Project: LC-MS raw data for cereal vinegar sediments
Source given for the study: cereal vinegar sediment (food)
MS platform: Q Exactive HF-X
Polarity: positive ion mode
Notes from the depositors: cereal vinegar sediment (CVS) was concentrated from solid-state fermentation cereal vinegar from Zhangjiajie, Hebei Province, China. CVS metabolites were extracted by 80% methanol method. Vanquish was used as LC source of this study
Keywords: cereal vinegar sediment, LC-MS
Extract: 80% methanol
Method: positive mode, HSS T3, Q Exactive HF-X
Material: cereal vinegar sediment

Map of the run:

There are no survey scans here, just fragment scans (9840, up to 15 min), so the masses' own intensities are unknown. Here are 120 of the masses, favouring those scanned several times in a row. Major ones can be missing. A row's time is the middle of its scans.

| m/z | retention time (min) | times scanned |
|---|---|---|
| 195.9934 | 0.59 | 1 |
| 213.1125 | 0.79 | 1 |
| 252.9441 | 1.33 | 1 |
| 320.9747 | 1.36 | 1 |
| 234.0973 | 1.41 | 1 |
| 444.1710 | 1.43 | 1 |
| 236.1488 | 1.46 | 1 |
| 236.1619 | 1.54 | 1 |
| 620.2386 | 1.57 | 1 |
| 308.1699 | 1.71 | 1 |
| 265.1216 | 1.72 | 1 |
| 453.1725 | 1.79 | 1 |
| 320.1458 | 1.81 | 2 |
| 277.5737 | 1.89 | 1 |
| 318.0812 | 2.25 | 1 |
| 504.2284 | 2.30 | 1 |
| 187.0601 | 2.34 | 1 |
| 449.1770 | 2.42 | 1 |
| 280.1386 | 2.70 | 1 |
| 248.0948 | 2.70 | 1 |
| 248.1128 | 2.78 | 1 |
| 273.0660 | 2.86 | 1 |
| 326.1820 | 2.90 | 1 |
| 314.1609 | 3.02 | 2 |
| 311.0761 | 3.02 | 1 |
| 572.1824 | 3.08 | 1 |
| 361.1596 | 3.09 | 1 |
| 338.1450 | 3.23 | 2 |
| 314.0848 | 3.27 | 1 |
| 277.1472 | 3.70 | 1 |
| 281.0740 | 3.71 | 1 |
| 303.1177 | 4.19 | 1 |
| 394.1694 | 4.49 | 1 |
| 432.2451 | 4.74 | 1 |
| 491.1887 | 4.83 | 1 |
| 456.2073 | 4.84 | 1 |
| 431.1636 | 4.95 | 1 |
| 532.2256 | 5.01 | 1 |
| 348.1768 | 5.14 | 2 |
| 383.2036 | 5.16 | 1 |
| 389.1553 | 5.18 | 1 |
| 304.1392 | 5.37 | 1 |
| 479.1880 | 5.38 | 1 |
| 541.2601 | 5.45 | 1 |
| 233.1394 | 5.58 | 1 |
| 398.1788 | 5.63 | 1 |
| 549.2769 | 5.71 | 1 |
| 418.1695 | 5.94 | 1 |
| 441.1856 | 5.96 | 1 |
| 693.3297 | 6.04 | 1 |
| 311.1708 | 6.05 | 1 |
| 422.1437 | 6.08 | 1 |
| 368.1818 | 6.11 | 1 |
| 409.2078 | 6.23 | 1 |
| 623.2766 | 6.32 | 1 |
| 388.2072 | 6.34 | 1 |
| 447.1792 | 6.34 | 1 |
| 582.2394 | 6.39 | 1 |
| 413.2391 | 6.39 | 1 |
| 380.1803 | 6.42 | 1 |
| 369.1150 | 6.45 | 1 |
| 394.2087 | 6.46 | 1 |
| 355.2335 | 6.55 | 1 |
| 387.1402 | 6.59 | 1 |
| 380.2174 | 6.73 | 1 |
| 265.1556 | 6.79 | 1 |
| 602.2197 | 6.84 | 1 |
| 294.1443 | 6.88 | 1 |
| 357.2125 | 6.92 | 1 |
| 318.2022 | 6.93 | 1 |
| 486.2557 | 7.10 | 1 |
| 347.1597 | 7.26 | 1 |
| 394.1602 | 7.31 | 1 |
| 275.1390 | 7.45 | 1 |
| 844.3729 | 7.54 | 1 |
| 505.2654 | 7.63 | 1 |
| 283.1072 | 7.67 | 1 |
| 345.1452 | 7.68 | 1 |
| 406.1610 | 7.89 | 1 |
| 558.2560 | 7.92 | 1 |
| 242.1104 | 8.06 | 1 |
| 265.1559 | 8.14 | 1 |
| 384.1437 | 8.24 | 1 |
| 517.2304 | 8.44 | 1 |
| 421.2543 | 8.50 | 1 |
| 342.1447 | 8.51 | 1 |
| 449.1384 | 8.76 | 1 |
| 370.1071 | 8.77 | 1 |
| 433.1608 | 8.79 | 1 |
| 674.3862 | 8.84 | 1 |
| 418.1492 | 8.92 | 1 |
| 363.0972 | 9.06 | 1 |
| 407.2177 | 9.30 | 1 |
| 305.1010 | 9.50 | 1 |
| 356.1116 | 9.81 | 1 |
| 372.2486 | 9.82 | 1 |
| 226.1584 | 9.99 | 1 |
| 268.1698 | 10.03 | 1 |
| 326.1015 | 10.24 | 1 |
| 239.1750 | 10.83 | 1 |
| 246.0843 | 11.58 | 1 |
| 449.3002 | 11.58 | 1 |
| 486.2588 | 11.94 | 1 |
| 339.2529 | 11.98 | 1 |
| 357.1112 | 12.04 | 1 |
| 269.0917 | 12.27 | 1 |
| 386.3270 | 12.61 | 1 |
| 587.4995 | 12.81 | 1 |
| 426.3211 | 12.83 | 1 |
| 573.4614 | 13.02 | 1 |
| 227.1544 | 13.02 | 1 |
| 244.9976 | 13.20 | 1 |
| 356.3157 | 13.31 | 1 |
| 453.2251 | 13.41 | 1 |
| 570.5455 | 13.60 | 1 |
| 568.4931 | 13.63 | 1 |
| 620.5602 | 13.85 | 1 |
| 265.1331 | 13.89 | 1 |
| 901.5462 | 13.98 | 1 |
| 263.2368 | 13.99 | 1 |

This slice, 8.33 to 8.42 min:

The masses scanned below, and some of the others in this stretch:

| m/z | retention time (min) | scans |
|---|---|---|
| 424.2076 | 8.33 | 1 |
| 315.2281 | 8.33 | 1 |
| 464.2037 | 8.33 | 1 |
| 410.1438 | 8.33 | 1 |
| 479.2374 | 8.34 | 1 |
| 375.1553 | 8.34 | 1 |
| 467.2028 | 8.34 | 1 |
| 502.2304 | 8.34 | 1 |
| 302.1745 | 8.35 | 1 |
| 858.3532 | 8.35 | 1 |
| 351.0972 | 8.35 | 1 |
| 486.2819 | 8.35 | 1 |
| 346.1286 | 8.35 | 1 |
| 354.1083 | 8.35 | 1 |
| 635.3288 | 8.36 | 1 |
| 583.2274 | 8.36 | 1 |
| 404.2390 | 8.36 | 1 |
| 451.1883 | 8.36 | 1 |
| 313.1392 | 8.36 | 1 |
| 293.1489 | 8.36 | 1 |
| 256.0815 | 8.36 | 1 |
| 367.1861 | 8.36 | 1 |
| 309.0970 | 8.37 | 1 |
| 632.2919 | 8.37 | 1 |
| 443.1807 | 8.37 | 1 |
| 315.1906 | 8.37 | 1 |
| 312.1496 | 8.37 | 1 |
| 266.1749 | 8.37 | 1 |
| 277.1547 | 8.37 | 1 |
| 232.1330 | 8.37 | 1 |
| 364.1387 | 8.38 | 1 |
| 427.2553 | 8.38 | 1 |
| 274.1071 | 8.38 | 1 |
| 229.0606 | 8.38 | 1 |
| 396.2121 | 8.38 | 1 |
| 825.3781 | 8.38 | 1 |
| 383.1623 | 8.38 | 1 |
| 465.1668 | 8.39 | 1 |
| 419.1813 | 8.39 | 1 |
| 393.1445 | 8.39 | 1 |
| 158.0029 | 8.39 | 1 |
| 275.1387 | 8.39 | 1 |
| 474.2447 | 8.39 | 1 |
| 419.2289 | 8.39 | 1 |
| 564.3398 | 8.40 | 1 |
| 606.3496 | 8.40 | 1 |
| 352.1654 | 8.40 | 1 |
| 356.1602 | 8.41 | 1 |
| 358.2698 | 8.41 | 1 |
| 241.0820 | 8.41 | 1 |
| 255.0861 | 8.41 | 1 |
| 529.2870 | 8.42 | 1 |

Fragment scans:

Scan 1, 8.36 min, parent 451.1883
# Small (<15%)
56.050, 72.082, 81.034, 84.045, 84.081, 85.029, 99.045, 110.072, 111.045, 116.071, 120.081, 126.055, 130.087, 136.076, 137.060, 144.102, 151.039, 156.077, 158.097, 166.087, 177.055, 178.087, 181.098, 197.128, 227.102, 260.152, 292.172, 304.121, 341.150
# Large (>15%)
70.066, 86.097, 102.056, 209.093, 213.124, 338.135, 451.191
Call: Fragments with one fitting formula: 158.097 C11H12N+, 156.077 C6H10N3O2+, 144.102 C7H14NO2+, 136.076 C8H10NO+, 130.087 C6H12NO2+, 126.055 C6H8NO2+, 120.081 C8H10N+, 116.071 C5H10NO2+, 111.045 C6H7O2+, 110.072 C5H8N3+, 102.056 C4H8NO2+, 99.045 C5H7O2+, 86.097 C5H12N+, 85.029 C4H5O2+, 84.081 C5H10N+, 84.045 C4H6NO+, 81.034 C5H5O+, 72.082 C4H10N+, 70.066 C4H8N+, 56.050 C3H6N+. Commonly read as 120.081 (phenylalanine immonium), 110.072 (histidine immonium), 86.097 (leucine or isoleucine immonium), though other structures fit.

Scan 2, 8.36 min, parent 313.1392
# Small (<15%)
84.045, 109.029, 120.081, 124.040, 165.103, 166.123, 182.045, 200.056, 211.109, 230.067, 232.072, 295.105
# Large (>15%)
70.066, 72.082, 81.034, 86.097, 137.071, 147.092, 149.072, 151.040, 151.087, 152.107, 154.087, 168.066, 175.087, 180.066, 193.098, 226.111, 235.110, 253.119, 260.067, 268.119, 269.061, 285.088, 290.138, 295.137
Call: Best ion formula, uncertain: C14H21N2O6+. Estimated probability 0.72.
Peak formulas, by exact mass:
  268.119: C13H18NO5+ (loss of CH3NO)
  253.119: C12H17N2O4+ (loss of C2H4O2)
  230.067: C9H12NO6+ (loss of C5H9N)
  211.109: C10H15N2O3+
  200.056: C8H10NO5+
  193.098: C10H13N2O2+
  182.045: C8H8NO4+
  180.066: C9H10NO3+
  175.087: C10H11N2O+
  168.066: C8H10NO3+
  166.123: C10H16NO+
  165.103: C9H13N2O+
  154.087: C8H12NO2+
  152.107: C9H14NO+
  151.087: C8H11N2O+
  151.040: C8H7O3+
  149.072: C8H9N2O+
  147.092: C9H11N2+
  137.071: C7H9N2O+
  124.040: C6H6NO2+
  120.081: C8H10N+
  109.029: C6H5O2+
  86.097: C5H12N+
  84.045: C4H6NO+
  81.034: C5H5O+
  72.082: C4H10N+
  70.066: C4H8N+

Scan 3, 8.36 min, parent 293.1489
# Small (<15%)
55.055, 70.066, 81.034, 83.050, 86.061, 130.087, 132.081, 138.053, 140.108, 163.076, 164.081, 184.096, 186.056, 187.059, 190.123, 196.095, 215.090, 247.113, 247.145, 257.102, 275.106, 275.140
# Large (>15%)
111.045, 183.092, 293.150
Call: Best ion formula, uncertain: C15H21N2O4+. May be an in-source fragment. Estimated probability 0.81.
Peak formulas, by exact mass:
  293.150: C15H21N2O4+ precursor
  275.140: C15H19N2O3+ (loss of H2O)
  247.145: C14H19N2O2+ (loss of CH2O2)
  183.092: C12H11N2+
  132.081: C9H10N+
  111.045: C6H7O2+
  83.050: C5H7O+

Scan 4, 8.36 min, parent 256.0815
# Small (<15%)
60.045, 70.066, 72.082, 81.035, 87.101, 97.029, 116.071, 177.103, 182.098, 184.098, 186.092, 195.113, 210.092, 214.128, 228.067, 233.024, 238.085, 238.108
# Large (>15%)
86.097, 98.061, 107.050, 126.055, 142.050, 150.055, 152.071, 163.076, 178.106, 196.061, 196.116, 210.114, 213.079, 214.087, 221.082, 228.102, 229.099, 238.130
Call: C11H14NO6+; most likely C11H13NO6 as [M+H]+. No structure assigned.

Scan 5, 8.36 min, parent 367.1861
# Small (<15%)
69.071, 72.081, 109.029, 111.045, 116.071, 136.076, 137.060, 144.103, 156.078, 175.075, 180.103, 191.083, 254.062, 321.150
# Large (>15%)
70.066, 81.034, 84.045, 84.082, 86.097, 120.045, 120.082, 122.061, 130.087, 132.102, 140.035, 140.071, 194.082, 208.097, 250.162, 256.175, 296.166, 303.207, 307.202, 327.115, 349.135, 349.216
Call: C18H27N2O6+; most likely C18H26N2O6 as [M+H]+. No structure assigned. A better scan would help confirm this. Estimated probability 0.74.
Peak formulas, by exact mass:
  208.097: C11H14NO3+
  194.082: C10H12NO3+
  191.083: C10H11N2O2+
  180.103: C10H14NO2+
  144.103: C7H14NO2+
  140.071: C7H10NO2+
  140.035: C6H6NO3+
  137.060: C8H9O2+
  136.076: C8H10NO+
  132.102: C6H14NO2+
  130.087: C6H12NO2+
  122.061: C7H8NO+
  120.082: C8H10N+
  120.045: C7H6NO+
  116.071: C5H10NO2+
  111.045: C6H7O2+
  109.029: C6H5O2+
  86.097: C5H12N+
  84.082: C5H10N+
  84.045: C4H6NO+
  81.034: C5H5O+
  72.081: C4H10N+
  70.066: C4H8N+
  69.071: C5H9+

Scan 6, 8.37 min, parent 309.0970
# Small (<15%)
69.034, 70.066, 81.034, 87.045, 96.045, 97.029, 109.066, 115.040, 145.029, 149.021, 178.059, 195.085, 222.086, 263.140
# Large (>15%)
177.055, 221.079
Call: Composition C15H17O7+; not identified further. Estimated probability 0.95.
Peak formulas, by exact mass:
  177.055: C10H9O3+
  145.029: C9H5O2+
  69.034: C4H5O+

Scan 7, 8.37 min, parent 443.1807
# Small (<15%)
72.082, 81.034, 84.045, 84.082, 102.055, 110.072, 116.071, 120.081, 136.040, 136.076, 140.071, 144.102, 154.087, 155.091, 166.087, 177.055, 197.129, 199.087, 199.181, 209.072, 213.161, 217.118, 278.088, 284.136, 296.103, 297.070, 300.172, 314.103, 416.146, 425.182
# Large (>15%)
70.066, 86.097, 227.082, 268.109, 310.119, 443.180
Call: Fragments with one fitting formula: 154.087 C8H12NO2+, 144.102 C7H14NO2+, 136.076 C8H10NO+, 120.081 C8H10N+, 116.071 C5H10NO2+, 110.072 C5H8N3+, 86.097 C5H12N+, 84.082 C5H10N+, 84.045 C4H6NO+, 81.034 C5H5O+, 72.082 C4H10N+, 70.066 C4H8N+. Commonly read as 86.097 (leucine or isoleucine immonium), 70.066 (proline immonium), though other structures fit.

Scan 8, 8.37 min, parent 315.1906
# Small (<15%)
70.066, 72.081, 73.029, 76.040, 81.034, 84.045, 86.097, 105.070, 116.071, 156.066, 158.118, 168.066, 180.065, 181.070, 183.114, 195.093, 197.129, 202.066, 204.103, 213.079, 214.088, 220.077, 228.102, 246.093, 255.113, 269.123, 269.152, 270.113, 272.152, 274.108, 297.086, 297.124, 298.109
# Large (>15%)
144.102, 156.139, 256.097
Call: C15H27N2O5+; most likely C15H26N2O5 as [M+H]+. No structure assigned. Estimated probability 0.72.
Peak formulas, by exact mass:
  197.129: C10H17N2O2+
  168.066: C8H10NO3+
  156.139: C9H18NO+
  144.102: C7H14NO2+
  116.071: C5H10NO2+
  86.097: C5H12N+
  81.034: C5H5O+
  70.066: C4H8N+

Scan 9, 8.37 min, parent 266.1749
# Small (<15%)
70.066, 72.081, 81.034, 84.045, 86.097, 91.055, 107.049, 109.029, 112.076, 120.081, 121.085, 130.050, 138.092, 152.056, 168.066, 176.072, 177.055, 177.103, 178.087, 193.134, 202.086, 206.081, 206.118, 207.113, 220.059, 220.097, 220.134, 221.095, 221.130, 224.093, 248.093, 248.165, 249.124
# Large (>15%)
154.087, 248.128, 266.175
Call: C15H24NO3+; most likely C15H23NO3 as [M+H]+. No structure assigned.

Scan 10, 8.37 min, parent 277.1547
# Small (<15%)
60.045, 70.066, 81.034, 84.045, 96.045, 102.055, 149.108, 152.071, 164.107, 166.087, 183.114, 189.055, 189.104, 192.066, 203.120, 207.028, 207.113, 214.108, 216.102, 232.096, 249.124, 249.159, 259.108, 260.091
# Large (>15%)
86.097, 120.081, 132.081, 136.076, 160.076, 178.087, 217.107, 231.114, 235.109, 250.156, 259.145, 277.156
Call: Best ion formula, uncertain: C15H21N2O3+. Estimated probability 0.81.
Peak formulas, by exact mass:
  277.156: C15H21N2O3+ precursor
  259.145: C15H19N2O2+ (loss of H2O)
  249.124: C13H17N2O3+ (loss of C2H4)
  235.109: C12H15N2O3+ (loss of C3H6)
  231.114: C13H15N2O2+ (loss of C2H6O)
  216.102: C13H14NO2+ (loss of C2H7NO)
  207.113: C11H15N2O2+ (loss of C4H6O)
  203.120: C12H15N2O+ (loss of C3H6O2)
  192.066: C10H10NO3+ (loss of C5H11N)
  189.104: C11H13N2O+ (loss of C4H8O2)
  189.055: C11H9O3+ (loss of C4H12N2)
  183.114: C9H15N2O2+ (loss of C6H6O)
  178.087: C10H12NO2+ (loss of C5H9NO)
  166.087: C9H12NO2+
  164.107: C10H14NO+
  160.076: C10H10NO+
  136.076: C8H10NO+
  132.081: C9H10N+
  120.081: C8H10N+
  102.055: C4H8NO2+
  96.045: C5H6NO+
  86.097: C5H12N+
  84.045: C4H6NO+
  81.034: C5H5O+
  70.066: C4H8N+
  60.045: C2H6NO+

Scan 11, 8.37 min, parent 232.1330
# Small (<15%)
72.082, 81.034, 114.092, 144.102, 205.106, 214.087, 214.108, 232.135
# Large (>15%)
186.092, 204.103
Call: Composition C14H18NO2+; not identified further. Estimated probability 0.99.
Peak formulas, by exact mass:
  232.135: C14H18NO2+ precursor
  204.103: C12H14NO2+ (loss of C2H4)
  186.092: C12H12NO+ (loss of C2H6O)
  81.034: C5H5O+

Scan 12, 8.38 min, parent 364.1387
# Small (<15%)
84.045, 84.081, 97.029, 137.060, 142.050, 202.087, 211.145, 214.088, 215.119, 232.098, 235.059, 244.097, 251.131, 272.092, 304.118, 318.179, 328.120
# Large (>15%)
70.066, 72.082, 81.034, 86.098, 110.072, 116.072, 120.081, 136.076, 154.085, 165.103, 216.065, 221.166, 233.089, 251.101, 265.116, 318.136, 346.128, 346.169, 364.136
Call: Neutral losses: 2 H2O to 328.120, C2H4O2 to 304.118, C5H8O4 to 232.098, C6H10O5 to 202.087. Fragments with one fitting formula: 165.103 C9H13N2O+, 142.050 C6H8NO3+, 136.076 C8H10NO+, 120.081 C8H10N+, 116.072 C5H10NO2+, 110.072 C5H8N3+, 97.029 C5H5O2+, 84.081 C5H10N+, 84.045 C4H6NO+, 81.034 C5H5O+, 72.082 C4H10N+, 70.066 C4H8N+. Commonly read as 136.076 (tyrosine immonium), 120.081 (phenylalanine immonium), 110.072 (histidine immonium), though other structures fit.

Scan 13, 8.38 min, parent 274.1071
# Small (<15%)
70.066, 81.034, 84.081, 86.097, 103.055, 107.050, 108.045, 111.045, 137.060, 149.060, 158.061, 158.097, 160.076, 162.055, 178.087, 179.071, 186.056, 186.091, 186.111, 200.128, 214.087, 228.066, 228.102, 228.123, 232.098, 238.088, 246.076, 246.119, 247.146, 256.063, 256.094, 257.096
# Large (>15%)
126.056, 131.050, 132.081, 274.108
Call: Composition C15H16NO4+; not identified further. Estimated probability 1.00.
Peak formulas, by exact mass:
  274.108: C15H16NO4+ precursor
  246.076: C13H12NO4+ (loss of C2H4)
  232.098: C13H14NO3+ (loss of C2H2O)
  228.066: C13H10NO3+ (loss of C2H6O)
  214.087: C13H12NO2+ (loss of C2H4O2)
  186.091: C12H12NO+ (loss of C3H4O3)
  186.056: C11H8NO2+ (loss of C4H8O2)
  179.071: C10H11O3+ (loss of C5H5NO)
  178.087: C10H12NO2+ (loss of C5H4O2)
  162.055: C9H8NO2+
  160.076: C10H10NO+
  158.097: C11H12N+
  158.061: C10H8NO+
  149.060: C9H9O2+
  137.060: C8H9O2+
  132.081: C9H10N+
  131.050: C9H7O+
  126.056: C6H8NO2+
  111.045: C6H7O2+
  108.045: C6H6NO+
  107.050: C7H7O+
  103.055: C8H7+
  84.081: C5H10N+
  81.034: C5H5O+
  70.066: C4H8N+

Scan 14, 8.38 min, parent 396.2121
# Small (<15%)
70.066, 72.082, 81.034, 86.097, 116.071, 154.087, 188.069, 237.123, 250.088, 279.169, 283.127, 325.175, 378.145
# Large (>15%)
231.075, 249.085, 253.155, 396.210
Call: Fragments with one fitting formula: 154.087 C8H12NO2+, 116.071 C5H10NO2+, 72.082 C4H10N+, 70.066 C4H8N+.

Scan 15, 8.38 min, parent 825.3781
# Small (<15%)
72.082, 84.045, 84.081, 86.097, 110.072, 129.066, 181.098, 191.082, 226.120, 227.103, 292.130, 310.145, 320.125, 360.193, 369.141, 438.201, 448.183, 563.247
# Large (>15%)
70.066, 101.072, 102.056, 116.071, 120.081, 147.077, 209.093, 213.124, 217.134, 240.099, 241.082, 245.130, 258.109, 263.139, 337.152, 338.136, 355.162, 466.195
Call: Fragments with one fitting formula: 147.077 C5H11N2O3+, 129.066 C5H9N2O2+, 120.081 C8H10N+, 116.071 C5H10NO2+, 110.072 C5H8N3+, 102.056 C4H8NO2+, 101.072 C4H9N2O+, 86.097 C5H12N+, 84.045 C4H6NO+, 70.066 C4H8N+. Commonly read as 120.081 (phenylalanine immonium), 70.066 (proline immonium), though other structures fit.

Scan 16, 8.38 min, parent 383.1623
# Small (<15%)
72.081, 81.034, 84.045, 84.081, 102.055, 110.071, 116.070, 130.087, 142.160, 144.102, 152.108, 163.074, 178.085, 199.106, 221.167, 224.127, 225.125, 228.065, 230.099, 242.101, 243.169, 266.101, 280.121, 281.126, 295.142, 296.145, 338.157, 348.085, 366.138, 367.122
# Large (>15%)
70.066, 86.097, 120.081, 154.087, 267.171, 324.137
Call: Fragments with one fitting formula: 154.087 C8H12NO2+, 152.108 C9H14NO+, 142.160 C9H20N+, 130.087 C6H12NO2+, 120.081 C8H10N+, 86.097 C5H12N+, 84.081 C5H10N+, 84.045 C4H6NO+, 81.034 C5H5O+, 72.081 C4H10N+. Commonly read as 120.081 (phenylalanine immonium), 86.097 (leucine or isoleucine immonium), though other structures fit. Tentative formulas, best first: C18H27N2O5S+ 0.12.

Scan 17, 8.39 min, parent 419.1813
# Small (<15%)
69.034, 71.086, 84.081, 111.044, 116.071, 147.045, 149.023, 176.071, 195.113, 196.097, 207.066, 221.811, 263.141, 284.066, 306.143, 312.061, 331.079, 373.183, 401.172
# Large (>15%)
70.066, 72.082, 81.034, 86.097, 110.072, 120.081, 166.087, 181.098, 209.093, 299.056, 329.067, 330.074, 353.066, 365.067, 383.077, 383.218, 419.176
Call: Neutral losses: H2O to 401.172. Tentative formulas, best first: C21H27N2O7+ 0.59. The first would be C21H26N2O7 as [M+H]+. Under C21H27N2O7+: fragments: 401.172 C21H25N2O6+, 263.141 C14H19N2O3+, 209.093 C10H13N2O3+, 207.066 C11H11O4+, 196.097 C10H14NO3+, 195.113 C10H15N2O2+, 181.098 C9H13N2O2+, 176.071 C10H10NO2+, 166.087 C9H12NO2+, 149.023 C8H5O3+, 147.045 C9H7O2+, 120.081 C8H10N+, 116.071 C5H10NO2+, 111.044 C6H7O2+, 86.097 C5H12N+, 84.081 C5H10N+, 81.034 C5H5O+, 72.082 C4H10N+, 71.086 C5H11+, 70.066 C4H8N+, 69.034 C4H5O+.

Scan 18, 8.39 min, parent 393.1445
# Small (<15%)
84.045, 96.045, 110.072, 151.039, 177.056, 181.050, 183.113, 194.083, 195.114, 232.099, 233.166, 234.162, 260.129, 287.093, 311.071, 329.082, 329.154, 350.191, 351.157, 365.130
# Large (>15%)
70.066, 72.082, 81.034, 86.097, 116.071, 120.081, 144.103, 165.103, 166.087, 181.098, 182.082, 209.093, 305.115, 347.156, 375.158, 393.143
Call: Fragments with one fitting formula: 166.087 C9H12NO2+, 165.103 C9H13N2O+, 144.103 C7H14NO2+, 120.081 C8H10N+, 116.071 C5H10NO2+, 110.072 C5H8N3+, 96.045 C5H6NO+, 86.097 C5H12N+, 84.045 C4H6NO+, 81.034 C5H5O+, 72.082 C4H10N+. Commonly read as 120.081 (phenylalanine immonium), 86.097 (leucine or isoleucine immonium), 84.045 (glutamate or glutamine fragment), though other structures fit.

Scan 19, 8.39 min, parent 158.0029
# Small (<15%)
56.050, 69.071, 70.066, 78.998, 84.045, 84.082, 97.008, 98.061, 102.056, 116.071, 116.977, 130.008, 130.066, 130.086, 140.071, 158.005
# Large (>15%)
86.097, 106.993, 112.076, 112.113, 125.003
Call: No annotation.

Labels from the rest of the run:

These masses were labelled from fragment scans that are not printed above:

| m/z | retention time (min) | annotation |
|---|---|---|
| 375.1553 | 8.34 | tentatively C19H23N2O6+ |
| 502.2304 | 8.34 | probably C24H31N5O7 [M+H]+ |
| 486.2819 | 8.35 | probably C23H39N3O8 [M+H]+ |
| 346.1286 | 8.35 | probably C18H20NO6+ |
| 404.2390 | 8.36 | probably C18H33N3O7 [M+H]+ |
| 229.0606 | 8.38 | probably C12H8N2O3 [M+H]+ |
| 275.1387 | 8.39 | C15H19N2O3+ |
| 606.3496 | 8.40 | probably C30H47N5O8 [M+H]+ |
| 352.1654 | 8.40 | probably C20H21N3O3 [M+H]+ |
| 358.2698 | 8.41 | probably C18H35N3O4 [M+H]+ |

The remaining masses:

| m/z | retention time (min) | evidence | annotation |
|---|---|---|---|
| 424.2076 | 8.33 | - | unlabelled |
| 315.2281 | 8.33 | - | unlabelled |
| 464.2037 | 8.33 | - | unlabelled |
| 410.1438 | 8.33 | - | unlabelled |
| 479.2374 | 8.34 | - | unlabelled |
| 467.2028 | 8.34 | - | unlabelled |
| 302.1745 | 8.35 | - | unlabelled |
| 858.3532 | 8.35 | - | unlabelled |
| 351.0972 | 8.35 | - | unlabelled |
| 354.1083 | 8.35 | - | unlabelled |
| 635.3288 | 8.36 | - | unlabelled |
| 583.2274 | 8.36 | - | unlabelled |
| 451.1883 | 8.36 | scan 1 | unlabelled |
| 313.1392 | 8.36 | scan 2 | tentatively C14H21N2O6+ |
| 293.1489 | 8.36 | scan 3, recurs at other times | tentatively C15H21N2O4+ (perhaps background, or a peak's tail) |
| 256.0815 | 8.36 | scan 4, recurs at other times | probably C11H13NO6 [M+H]+ (perhaps background, or a peak's tail) |
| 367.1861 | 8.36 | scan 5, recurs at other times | probably C18H26N2O6 [M+H]+ (perhaps background, or a peak's tail) |
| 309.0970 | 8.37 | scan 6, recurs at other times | C15H17O7+ (perhaps background, or a peak's tail) |
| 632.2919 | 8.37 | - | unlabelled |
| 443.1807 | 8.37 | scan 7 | unlabelled |
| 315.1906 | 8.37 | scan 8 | probably C15H26N2O5 [M+H]+ |
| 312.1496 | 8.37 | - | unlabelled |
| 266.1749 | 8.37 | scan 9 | probably C15H23NO3 [M+H]+ |
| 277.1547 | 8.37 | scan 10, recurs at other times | tentatively C15H21N2O3+ (perhaps background, or a peak's tail) |
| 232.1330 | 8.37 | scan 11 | C14H18NO2+ |
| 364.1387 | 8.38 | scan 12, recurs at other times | unlabelled (perhaps background, or a peak's tail) |
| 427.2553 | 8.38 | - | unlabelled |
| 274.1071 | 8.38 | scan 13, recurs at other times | C15H16NO4+ (perhaps background, or a peak's tail) |
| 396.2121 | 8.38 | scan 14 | unlabelled |
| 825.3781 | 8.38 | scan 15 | unlabelled |
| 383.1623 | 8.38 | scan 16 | unlabelled |
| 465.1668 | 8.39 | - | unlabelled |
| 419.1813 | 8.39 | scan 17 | unlabelled |
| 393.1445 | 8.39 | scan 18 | unlabelled |
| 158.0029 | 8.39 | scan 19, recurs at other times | unlabelled (perhaps background, or a peak's tail) |
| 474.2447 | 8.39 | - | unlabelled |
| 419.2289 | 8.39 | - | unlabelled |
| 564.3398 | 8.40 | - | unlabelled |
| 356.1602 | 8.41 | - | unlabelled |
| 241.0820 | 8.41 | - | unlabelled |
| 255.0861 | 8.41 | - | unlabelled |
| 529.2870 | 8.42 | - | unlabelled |